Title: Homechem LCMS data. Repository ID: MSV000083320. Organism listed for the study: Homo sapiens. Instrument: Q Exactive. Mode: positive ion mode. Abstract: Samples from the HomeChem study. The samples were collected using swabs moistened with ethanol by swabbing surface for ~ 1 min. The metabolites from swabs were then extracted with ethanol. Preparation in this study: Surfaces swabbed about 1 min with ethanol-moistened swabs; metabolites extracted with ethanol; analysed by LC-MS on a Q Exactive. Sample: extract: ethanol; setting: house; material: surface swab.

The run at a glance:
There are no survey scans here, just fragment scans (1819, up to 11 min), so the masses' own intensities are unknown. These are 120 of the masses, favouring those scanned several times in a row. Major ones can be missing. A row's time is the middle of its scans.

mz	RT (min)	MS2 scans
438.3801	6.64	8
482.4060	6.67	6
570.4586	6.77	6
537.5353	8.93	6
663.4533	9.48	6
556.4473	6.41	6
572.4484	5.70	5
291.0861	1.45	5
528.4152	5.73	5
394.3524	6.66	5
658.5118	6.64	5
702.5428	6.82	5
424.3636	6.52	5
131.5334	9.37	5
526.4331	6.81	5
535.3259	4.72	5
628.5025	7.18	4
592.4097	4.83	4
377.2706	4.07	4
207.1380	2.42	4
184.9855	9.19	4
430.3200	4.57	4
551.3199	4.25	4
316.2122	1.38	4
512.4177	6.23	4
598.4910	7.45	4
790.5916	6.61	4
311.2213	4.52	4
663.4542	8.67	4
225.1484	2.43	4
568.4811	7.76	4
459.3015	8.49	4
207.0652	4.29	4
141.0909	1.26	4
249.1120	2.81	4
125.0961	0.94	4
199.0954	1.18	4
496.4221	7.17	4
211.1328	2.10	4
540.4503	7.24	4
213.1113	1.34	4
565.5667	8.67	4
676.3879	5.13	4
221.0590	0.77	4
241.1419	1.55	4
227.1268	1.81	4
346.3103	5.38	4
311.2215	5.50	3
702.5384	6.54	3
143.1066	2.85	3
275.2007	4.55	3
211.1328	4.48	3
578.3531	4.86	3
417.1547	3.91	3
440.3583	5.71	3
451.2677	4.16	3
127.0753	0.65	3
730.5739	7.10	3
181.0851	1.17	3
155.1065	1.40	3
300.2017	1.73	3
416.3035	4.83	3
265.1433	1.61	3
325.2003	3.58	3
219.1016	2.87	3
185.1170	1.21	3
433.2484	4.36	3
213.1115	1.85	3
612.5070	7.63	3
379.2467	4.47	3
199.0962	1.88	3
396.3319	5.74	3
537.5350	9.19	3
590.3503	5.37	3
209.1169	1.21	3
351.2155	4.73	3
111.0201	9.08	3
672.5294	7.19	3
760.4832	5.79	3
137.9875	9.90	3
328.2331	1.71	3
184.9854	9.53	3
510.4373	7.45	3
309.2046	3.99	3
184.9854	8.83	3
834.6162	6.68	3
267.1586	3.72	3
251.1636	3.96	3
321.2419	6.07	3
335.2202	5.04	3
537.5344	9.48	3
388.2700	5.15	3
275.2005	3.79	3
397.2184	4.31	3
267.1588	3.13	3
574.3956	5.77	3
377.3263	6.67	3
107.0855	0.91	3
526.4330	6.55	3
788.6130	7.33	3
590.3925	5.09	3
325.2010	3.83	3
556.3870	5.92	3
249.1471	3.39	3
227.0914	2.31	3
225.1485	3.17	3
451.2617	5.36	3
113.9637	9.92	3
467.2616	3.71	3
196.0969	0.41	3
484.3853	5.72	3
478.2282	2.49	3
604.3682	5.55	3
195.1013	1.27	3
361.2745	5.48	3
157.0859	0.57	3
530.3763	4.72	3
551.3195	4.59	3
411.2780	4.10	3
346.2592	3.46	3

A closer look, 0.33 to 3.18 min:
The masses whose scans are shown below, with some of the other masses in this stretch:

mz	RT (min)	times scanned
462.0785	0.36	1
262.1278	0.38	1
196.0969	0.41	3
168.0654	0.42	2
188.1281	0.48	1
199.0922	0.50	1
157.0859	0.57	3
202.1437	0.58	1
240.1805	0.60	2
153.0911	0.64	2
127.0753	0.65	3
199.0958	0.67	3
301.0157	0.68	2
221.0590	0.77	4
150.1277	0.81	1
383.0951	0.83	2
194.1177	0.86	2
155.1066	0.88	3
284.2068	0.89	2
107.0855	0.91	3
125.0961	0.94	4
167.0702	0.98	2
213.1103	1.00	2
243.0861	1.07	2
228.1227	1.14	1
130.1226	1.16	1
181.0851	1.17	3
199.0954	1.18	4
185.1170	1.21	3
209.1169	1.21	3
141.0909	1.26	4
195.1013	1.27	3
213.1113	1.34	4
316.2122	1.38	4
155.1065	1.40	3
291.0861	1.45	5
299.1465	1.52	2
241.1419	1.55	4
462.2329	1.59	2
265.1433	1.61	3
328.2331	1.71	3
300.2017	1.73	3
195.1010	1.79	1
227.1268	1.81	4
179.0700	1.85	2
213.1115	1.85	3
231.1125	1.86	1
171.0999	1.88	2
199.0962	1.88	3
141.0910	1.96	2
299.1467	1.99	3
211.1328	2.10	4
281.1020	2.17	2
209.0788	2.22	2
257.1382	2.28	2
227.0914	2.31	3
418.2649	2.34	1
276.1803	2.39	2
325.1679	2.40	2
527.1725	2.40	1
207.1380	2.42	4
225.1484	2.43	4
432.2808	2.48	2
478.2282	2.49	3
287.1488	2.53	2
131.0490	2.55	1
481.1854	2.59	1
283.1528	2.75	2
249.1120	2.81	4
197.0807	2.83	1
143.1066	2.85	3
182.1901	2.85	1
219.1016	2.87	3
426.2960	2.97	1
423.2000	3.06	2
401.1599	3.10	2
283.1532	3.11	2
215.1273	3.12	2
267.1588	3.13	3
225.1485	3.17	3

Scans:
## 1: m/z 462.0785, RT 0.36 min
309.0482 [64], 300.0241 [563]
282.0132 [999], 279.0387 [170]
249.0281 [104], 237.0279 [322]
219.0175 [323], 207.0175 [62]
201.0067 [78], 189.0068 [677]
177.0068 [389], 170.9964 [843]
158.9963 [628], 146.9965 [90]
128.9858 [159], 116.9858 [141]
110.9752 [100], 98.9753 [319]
No confident match or formula.

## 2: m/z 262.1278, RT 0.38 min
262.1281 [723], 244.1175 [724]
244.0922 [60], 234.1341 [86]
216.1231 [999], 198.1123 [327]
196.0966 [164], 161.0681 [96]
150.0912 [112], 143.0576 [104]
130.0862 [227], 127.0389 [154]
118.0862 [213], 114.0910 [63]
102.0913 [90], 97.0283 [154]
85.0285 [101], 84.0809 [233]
The ion is C11H20NO6+.
Peaks:
- m/z 84.0809 C5H10N+
- m/z 85.0285 C4H5O2+
- m/z 97.0283 C5H5O2+
- m/z 102.0913 C5H12NO+
- m/z 114.0910 C6H12NO+
- m/z 118.0862 C5H12NO2+
- m/z 127.0389 C6H7O3+
- m/z 130.0862 C6H12NO2+
- m/z 150.0912 C9H12NO+
- m/z 196.0966 C10H14NO3+
- m/z 198.1123 C10H16NO3+ loss of CH2O2 + H2O
- m/z 216.1231 C10H18NO4+ loss of CH2O2
- m/z 234.1341 C10H20NO5+ loss of CO
- m/z 244.1175 C11H18NO5+ loss of H2O
- m/z 262.1281 C11H20NO6+ precursor
Structure candidates for C11H21NO7 [M+H-H2O]+, most likely first:
- 0.15 N-(1-Deoxy-1-fructosyl)valine, CC(C)C(NCC1(O)OC(CO)C(O)C1O)C(=O)O
- 0.10 CC(C)C(NCC(=O)C(O)C(O)C(O)CO)C(=O)O
- 0.04 N-(1-deoxy-fructopyranos-1-yl)-valine betaine, CC(C)C(NCC1(O)OCC(O)C(O)C1O)C(=O)O
- 0.71 none of these

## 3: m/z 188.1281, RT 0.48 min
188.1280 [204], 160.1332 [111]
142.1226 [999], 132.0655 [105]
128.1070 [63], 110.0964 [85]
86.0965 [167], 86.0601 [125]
The ion is C9H18NO3+. Likely class: Carboxylic acids and derivatives.
Peaks:
- m/z 86.0601 C4H8NO+
- m/z 86.0965 C5H12N+
- m/z 110.0964 C7H12N+ loss of C2H6O3
- m/z 128.1070 C7H14NO+ loss of C2H4O2
- m/z 132.0655 C5H10NO3+ loss of C4H8
- m/z 142.1226 C8H16NO+ loss of CH2O2
- m/z 160.1332 C8H18NO2+ loss of CO
- m/z 188.1280 C9H18NO3+ precursor
Structure candidates for C9H19NO4 [M+H-H2O]+, most likely first:
- 0.15 CC(C)CC(NC(C)C(O)O)C(=O)O
- 0.03 CCC(C)C(NC(C)C(O)O)C(=O)O
- 0.82 none of these

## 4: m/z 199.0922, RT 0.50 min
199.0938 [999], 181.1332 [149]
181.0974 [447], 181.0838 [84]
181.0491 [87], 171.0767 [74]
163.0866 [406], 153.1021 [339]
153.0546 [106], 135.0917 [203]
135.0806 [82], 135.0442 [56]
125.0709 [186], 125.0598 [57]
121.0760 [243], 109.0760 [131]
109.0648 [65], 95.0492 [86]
Not annotated.

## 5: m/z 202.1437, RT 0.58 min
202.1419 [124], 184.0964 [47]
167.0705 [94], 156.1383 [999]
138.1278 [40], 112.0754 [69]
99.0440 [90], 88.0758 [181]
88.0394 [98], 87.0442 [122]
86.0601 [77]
C10H20NO3+; most likely C10H19NO3 as [M+H]+. No structure assigned.
Peaks:
- m/z 86.0601 C4H8NO+
- m/z 87.0442 C4H7O2+
- m/z 88.0394 C3H6NO2+
- m/z 88.0758 C4H10NO+
- m/z 99.0440 C5H7O2+
- m/z 112.0754 C6H10NO+ loss of C4H10O2
- m/z 138.1278 C9H16N+ loss of CH2O2 + H2O
- m/z 156.1383 C9H18NO+ loss of CH2O2
- m/z 202.1419 C10H20NO3+ precursor

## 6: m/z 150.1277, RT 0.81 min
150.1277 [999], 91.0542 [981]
The ion is C10H16N+. Likely class: Benzene and substituted derivatives.
Peaks:
- m/z 91.0542 C7H7+ loss of C3H9N
- m/z 150.1277 C10H16N+ precursor

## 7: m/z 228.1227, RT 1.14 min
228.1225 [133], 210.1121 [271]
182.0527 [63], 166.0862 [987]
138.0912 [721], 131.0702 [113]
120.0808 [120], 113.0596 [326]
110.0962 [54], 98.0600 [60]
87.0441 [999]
The ion is C11H18NO4+.
Peaks:
- m/z 87.0441 C4H7O2+
- m/z 98.0600 C5H8NO+
- m/z 110.0962 C7H12N+
- m/z 113.0596 C6H9O2+
- m/z 120.0808 C8H10N+
- m/z 131.0702 C6H11O3+ loss of C5H7NO
- m/z 138.0912 C8H12NO+ loss of C3H6O3
- m/z 166.0862 C9H12NO2+ loss of C2H6O2
- m/z 210.1121 C11H16NO3+ loss of H2O
- m/z 228.1225 C11H18NO4+ precursor

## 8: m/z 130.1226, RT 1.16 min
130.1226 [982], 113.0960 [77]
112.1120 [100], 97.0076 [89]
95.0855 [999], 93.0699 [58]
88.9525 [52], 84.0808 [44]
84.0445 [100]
The ion is C7H16NO+.
Peaks:
- m/z 84.0808 C5H10N+ loss of C2H6O
- m/z 95.0855 C7H11+ loss of H2O + NH3
- m/z 112.1120 C7H14N+ loss of H2O
- m/z 113.0960 C7H13O+ loss of NH3
- m/z 130.1226 C7H16NO+ precursor

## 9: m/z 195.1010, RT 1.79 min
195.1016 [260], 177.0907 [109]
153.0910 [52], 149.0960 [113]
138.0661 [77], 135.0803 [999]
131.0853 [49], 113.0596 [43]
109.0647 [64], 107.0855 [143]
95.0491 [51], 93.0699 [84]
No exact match. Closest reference: Papyracillic acid A, C=C1C(C)C(C)(O)OC12OC(=O)C=C2OC ([M+H]+ 227.0914), shifted by -31.9898 (-O2). So [M+H]+ of C11H14O3. The formula is firmer than the structure.
Peaks:
- m/z 93.0699 C7H9+
- m/z 95.0491 C6H7O+
- m/z 107.0855 C8H11+ loss of C3H4O3
- m/z 109.0647 C7H9O+ loss of C4H6O2
- m/z 131.0853 C10H11+ loss of CH2O2 + H2O
- m/z 135.0803 C9H11O+ loss of C2H4O2
- m/z 149.0960 C10H13O+ loss of CH2O2
- m/z 177.0907 C11H13O2+ loss of H2O
- m/z 195.1016 C11H15O3+ precursor

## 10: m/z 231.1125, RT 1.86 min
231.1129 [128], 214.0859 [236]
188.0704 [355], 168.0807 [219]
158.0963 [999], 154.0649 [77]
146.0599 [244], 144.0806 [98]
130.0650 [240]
[M+H]+, C13H14N2O2, CC1NC(C(=O)O)Cc2c1[nH]c1ccccc21, Tetrahydroharman-3-carboxylic acid [level 2].
Peaks:
- m/z 130.0650 C9H8N+ indolylmethyl (quinolinium)
- m/z 144.0806 C10H10N+ loss of C3H5NO2
- m/z 146.0599 C9H8NO+ loss of C4H7NO
- m/z 154.0649 C11H8N+ loss of C2H7NO2
- m/z 158.0963 C11H12N+ loss of C2H3NO2
- m/z 168.0807 C12H10N+ loss of CH5NO2
- m/z 188.0704 C11H10NO2+ loss of C2H5N
- m/z 214.0859 C13H12NO2+ loss of NH3
- m/z 231.1129 C13H15N2O2+ precursor

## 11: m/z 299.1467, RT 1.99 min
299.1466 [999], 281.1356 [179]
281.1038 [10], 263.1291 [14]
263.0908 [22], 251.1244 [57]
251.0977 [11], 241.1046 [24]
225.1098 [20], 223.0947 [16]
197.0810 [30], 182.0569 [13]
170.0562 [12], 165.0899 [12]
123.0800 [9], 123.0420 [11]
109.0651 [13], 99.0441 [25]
C13H24NaO6+; most likely C13H24O6 as [M+Na]+. No structure assigned. This scan alone may not settle the call.
Peaks:
- m/z 99.0441 C5H7O2+
- m/z 109.0651 C7H9O+
- m/z 123.0420 C5H8NaO2+
- m/z 123.0800 C8H11O+
- m/z 197.0810 C10H13O4+
- m/z 223.0947 C10H16NaO4+ loss of C3H8O2
- m/z 225.1098 C10H18NaO4+ loss of C3H6O2
- m/z 241.1046 C10H18NaO5+ loss of C3H6O
- m/z 251.1244 C12H20NaO4+ loss of CH4O2
- m/z 281.1356 C13H22NaO5+ loss of H2O
- m/z 299.1466 C13H24NaO6+ precursor

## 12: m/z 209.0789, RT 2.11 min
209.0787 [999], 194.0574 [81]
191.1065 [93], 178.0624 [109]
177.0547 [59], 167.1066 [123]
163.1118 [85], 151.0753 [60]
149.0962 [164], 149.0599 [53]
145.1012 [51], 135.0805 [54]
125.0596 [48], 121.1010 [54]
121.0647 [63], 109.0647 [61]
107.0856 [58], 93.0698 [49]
Fragments with one fitting formula: 149.0962 C10H13O+, 135.0805 C9H11O+, 125.0596 C7H9O2+, 121.1010 C9H13+, 121.0647 C8H9O+, 109.0647 C7H9O+, 107.0856 C8H11+, 93.0698 C7H9+.

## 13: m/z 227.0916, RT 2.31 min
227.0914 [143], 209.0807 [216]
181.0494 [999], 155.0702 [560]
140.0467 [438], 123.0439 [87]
[M+H]+ of C11H14O5; a weak lead is COc1cc(C(=O)CCO)cc(OC)c1O or something close to it.
Peaks:
- m/z 123.0439 C7H7O2+
- m/z 140.0467 C7H8O3+•
- m/z 155.0702 C8H11O3+ loss of C3H4O2
- m/z 181.0494 C9H9O4+ loss of C2H6O
- m/z 209.0807 C11H13O4+ loss of H2O
- m/z 227.0914 C11H15O5+ precursor
Structure candidates for C11H14O5 [M+H]+, most likely first:
- 0.40 COc1cc(C(=O)CCO)cc(OC)c1O
- 0.60 none of these

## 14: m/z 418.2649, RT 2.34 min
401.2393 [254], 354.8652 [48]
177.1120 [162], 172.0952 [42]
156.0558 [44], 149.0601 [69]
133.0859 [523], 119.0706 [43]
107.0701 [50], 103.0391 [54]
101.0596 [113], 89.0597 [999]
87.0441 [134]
C17H40NO10+; most likely C17H36O10 as [M+NH4]+. No structure assigned.
Peaks:
- m/z 87.0441 C4H7O2+
- m/z 89.0597 C4H9O2+
- m/z 101.0596 C5H9O2+
- m/z 103.0391 C4H7O3+
- m/z 107.0701 C4H11O3+
- m/z 119.0706 C5H11O3+
- m/z 133.0859 C6H13O3+
- m/z 149.0601 C9H9O2+
- m/z 177.1120 C8H17O4+
- m/z 401.2393 C17H37O10+ loss of NH3

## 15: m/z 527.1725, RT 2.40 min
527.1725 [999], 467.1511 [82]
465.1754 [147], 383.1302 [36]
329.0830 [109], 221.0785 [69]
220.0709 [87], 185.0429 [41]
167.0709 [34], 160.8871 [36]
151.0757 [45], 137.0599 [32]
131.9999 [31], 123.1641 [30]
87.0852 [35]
Tentative composition C22H32NaO13+. This scan alone may not settle the call.
Peaks:
- m/z 137.0599 C8H9O2+
- m/z 151.0757 C9H11O2+
- m/z 167.0709 C9H11O3+
- m/z 220.0709 C10H13NaO4+•
- m/z 221.0785 C10H14NaO4+
- m/z 329.0830 C12H18NaO9+
- m/z 383.1302 C16H24NaO9+
- m/z 467.1511 C20H28NaO11+ loss of C2H4O2
- m/z 527.1725 C22H32NaO13+ precursor

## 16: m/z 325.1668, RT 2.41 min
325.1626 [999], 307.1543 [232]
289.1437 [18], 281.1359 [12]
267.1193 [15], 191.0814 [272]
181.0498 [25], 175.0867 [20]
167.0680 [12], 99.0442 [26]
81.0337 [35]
Ranked ion formulas (unconfirmed): C18H21N4O2+, score 0.50. Fragments with one fitting formula: 99.0442 C5H7O2+, 81.0337 C5H5O+.

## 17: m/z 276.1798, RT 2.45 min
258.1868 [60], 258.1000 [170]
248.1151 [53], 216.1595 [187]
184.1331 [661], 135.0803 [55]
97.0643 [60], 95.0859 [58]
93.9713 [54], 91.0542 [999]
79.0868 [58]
Tentative composition C13H26NO5+. This scan alone may not settle the call.
Peaks:
- m/z 91.0542 C7H7+
- m/z 95.0859 C7H11+
- m/z 97.0643 C6H9O+
- m/z 135.0803 C9H11O+
- m/z 184.1331 C10H18NO2+ loss of C3H8O3
- m/z 216.1595 C11H22NO3+ loss of C2H4O2

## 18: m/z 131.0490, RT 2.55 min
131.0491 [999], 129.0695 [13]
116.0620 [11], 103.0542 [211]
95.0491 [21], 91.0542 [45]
The ion is C9H7O+.
Peaks:
- m/z 103.0542 C8H7+ loss of CO
- m/z 131.0491 C9H7O+ precursor

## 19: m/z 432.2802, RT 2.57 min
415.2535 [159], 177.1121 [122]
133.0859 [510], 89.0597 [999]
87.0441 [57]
Likely Nonaethylene glycol, OCCOCCOCCOCCOCCOCCOCCOCCOCCO (C18H38O10, [M+NH4]+).
Peaks:
- m/z 87.0441 C4H7O2+
- m/z 89.0597 C4H9O2+ from *CCOCCO
- m/z 133.0859 C6H13O3+ from *CCOCCOCCO
- m/z 177.1121 C8H17O4+ from *CCOCCOCCOCCO
- m/z 415.2535 C18H39O10+ loss of NH3
Structure candidates for C18H38O10 [M+NH4]+, most likely first:
- 0.88 Nonaethylene glycol, OCCOCCOCCOCCOCCOCCOCCOCCOCCO
- 0.12 none of these

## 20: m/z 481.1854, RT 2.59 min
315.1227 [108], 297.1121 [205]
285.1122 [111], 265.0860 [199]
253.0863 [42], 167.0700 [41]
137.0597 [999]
Tentative composition C27H29O8+.
Peaks:
- m/z 137.0597 C8H9O2+
- m/z 167.0700 C9H11O3+
- m/z 253.0863 C16H13O3+
- m/z 265.0860 C17H13O3+
- m/z 285.1122 C17H17O4+
- m/z 297.1121 C18H17O4+
- m/z 315.1227 C18H19O5+

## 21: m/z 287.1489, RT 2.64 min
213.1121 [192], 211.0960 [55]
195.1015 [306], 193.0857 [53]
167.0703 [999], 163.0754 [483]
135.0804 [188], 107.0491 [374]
Tentatively COc1cc(CCCO)cc(OC)c1OC(CO)CO (C14H22O6, [M+H]+).
Peaks:
- m/z 107.0491 C7H7O+
- m/z 135.0804 C9H11O+
- m/z 167.0703 C9H11O3+
- m/z 193.0857 C11H13O3+
- m/z 195.1015 C11H15O3+ loss of C3H8O3
- m/z 211.0960 C11H15O4+ loss of C3H8O2
- m/z 213.1121 C11H17O4+ loss of C3H6O2
Structure candidates for C14H22O6 [M+H]+, most likely first:
- 0.68 COc1cc(CCCO)cc(OC)c1OC(CO)CO
- 0.32 none of these

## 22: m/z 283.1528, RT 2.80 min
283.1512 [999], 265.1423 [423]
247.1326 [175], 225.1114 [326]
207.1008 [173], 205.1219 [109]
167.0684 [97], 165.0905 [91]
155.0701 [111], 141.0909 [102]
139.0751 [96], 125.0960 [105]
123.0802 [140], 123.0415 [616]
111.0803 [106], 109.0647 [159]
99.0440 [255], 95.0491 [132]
Neutral losses: H2O to 265.1423, 2 H2O to 247.1326. Fragments with one fitting formula: 155.0701 C8H11O3+, 141.0909 C8H13O2+, 125.0960 C8H13O+, 123.0802 C8H11O+, 111.0803 C7H11O+, 109.0647 C7H9O+, 99.0440 C5H7O2+, 95.0491 C6H7O+.

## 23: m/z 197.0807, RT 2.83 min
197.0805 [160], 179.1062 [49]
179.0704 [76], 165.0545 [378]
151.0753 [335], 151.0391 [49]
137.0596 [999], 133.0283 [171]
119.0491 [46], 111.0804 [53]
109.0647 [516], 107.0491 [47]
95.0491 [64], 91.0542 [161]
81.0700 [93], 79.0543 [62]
Level 3: related to the [M+H-H2O]+ ion of Vanylglycol, COc1cc(C(O)CO)ccc1O, with +CH2O (+30.0106 Da). That gives C10H13O4+. The scaffold is a hypothesis.
Peaks:
- m/z 79.0543 C6H7+
- m/z 91.0542 C7H7+
- m/z 95.0491 C6H7O+
- m/z 107.0491 C7H7O+ loss of C3H6O3
- m/z 109.0647 C7H9O+ loss of C3H4O3
- m/z 119.0491 C8H7O+ loss of C2H6O3
- m/z 137.0596 C8H9O2+ loss of C2H4O2
- m/z 151.0753 C9H11O2+ loss of CH2O2
- m/z 165.0545 C9H9O3+ loss of CH4O
- m/z 179.0704 C10H11O3+ loss of H2O
- m/z 197.0805 C10H13O4+ precursor

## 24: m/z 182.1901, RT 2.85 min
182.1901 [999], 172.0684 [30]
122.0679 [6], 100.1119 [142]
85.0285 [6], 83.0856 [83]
The ion is C12H24N+.
Peaks:
- m/z 83.0856 C6H11+ loss of C6H13N
- m/z 100.1119 C6H14N+ loss of C6H10
- m/z 182.1901 C12H24N+ precursor

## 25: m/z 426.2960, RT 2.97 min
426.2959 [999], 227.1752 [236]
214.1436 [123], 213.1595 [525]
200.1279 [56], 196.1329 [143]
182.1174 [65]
Tentative composition C22H40N3O5+.
Peaks:
- m/z 182.1174 C10H16NO2+
- m/z 196.1329 C11H18NO2+
- m/z 200.1279 C10H18NO3+
- m/z 213.1595 C11H21N2O2+
- m/z 214.1436 C11H20NO3+
- m/z 227.1752 C12H23N2O2+
- m/z 426.2959 C22H40N3O5+ precursor

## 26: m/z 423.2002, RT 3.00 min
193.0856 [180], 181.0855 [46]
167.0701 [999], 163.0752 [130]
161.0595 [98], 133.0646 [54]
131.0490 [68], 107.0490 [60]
Tentatively 5,5'-Dimethoxysecoisolariciresinol, COc1cc(CC(CO)C(CO)Cc2cc(OC)c(O)c(OC)c2)cc(OC)c1O (C22H30O8, [M+H]+). Likely class: Dibenzylbutane lignans.
Peaks:
- m/z 107.0490 C7H7O+
- m/z 131.0490 C9H7O+
- m/z 133.0646 C9H9O+
- m/z 161.0595 C10H9O2+
- m/z 163.0752 C10H11O2+
- m/z 167.0701 C9H11O3+
- m/z 181.0855 C10H13O3+
- m/z 193.0856 C11H13O3+
Structure candidates for C22H30O8 [M+H]+, most likely first:
- 0.56 5,5'-Dimethoxysecoisolariciresinol, COc1cc(CC(CO)C(CO)Cc2cc(OC)c(O)c(OC)c2)cc(OC)c1O
- 0.04 COc1cc(CC(O)C(O)CC(O)CCc2cc(OC)c(O)c(OC)c2)ccc1O
- 0.40 none of these

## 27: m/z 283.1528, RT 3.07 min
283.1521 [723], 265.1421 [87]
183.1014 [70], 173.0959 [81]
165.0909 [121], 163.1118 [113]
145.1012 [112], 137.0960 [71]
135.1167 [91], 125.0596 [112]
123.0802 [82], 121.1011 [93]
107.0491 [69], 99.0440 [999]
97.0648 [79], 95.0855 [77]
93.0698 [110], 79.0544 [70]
Ranked ion formulas (unconfirmed): C15H23O5+, score 0.85. If C15H23O5+: assigned product ions: 183.1014 C10H15O3+, 173.0959 C12H13O+, 165.0909 C10H13O2+, 163.1118 C11H15O+, 145.1012 C11H13+, 137.0960 C9H13O+, 135.1167 C10H15+, 125.0596 C7H9O2+, 123.0802 C8H11O+, 121.1011 C9H13+, 107.0491 C7H7O+, 99.0440 C5H7O2+, 97.0648 C6H9O+, 95.0855 C7H11+, 93.0698 C7H9+, 79.0544 C6H7+.

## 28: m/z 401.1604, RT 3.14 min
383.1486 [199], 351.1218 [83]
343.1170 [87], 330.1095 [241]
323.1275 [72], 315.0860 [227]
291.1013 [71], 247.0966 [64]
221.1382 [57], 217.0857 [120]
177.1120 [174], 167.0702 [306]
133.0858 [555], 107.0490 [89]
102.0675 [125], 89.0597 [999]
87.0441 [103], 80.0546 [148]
Probably not a sample metabolite as such: calcium adduct ion, CaC16H29N2O7+.

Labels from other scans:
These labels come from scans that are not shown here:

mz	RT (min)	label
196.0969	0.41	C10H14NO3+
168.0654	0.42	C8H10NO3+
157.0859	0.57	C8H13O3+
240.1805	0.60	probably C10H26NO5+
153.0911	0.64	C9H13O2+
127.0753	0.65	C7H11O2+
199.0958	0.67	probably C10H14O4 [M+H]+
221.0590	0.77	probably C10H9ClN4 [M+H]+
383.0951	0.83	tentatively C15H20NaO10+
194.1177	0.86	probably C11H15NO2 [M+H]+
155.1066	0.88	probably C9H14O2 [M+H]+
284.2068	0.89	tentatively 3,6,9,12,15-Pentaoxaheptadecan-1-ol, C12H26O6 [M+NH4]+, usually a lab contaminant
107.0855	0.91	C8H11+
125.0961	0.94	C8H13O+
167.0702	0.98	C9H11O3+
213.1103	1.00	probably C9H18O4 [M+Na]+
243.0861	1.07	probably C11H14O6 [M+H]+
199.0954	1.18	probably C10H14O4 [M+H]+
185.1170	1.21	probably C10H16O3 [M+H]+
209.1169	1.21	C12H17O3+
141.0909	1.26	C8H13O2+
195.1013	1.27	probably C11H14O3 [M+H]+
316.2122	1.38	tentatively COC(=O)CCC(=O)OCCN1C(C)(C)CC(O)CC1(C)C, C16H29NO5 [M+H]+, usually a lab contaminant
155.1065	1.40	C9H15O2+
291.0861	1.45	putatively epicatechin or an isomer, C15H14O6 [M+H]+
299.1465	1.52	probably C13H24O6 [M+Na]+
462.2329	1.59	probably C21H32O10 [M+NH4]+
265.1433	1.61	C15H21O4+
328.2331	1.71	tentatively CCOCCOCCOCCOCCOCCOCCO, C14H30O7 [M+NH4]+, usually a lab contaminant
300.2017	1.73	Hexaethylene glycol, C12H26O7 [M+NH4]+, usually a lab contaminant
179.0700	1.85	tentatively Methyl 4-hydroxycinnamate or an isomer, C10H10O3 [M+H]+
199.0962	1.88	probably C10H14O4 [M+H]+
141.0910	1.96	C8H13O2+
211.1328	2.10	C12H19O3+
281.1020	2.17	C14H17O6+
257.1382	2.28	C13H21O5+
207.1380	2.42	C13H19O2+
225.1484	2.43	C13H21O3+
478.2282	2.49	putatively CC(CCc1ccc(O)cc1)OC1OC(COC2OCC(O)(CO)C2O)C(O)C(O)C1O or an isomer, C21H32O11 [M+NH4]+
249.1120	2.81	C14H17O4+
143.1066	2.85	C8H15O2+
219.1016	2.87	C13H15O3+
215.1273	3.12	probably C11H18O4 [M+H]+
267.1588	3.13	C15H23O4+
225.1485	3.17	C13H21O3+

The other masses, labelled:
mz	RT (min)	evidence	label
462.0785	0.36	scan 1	unlabelled
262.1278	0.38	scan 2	C11H20NO6+
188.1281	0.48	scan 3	C9H18NO3+
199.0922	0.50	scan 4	unlabelled
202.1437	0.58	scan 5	probably C10H19NO3 [M+H]+
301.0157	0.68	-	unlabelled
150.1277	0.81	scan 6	C10H16N+
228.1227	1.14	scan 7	C11H18NO4+
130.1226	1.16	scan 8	C7H16NO+
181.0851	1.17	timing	probably [M+H-H2O]+ of the molecule that gives 199.0954 (C10H14O4)
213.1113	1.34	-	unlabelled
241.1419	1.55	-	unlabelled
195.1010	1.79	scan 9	probably C11H14O3 [M+H]+
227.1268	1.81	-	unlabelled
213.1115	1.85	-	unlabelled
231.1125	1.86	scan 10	putatively Tetrahydroharman-3-carboxylic acid, C13H14N2O2 [M+H]+
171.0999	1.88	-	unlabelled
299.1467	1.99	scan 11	probably C13H24O6 [M+Na]+
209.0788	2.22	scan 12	unlabelled
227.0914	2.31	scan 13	tentatively COc1cc(C(=O)CCO)cc(OC)c1O or an isomer, C11H14O5 [M+H]+
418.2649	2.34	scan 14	probably C17H36O10 [M+NH4]+
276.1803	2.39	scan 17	tentatively C13H26NO5+
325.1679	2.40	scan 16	unlabelled
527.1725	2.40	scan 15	tentatively C22H32NaO13+
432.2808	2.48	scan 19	likely Nonaethylene glycol, C18H38O10 [M+NH4]+, usually a lab contaminant
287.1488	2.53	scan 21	tentatively COc1cc(CCCO)cc(OC)c1OC(CO)CO, C14H22O6 [M+H]+
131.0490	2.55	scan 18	C9H7O+
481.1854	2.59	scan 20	tentatively C27H29O8+
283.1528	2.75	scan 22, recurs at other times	unlabelled (perhaps background, or a peak's tail)
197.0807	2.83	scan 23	C10H13O4+
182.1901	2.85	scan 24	C12H24N+
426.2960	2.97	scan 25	tentatively C22H40N3O5+
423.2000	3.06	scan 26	tentatively 5,5'-Dimethoxysecoisolariciresinol, C22H30O8 [M+H]+
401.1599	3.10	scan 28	probably a calcium adduct ion
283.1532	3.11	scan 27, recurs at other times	unlabelled (perhaps background, or a peak's tail)

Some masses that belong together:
- At 1.18 min, 2 masses probably come from one molecule, C10H14O4: 199.0954 [M+H]+ and 181.0851 [M+H-H2O]+.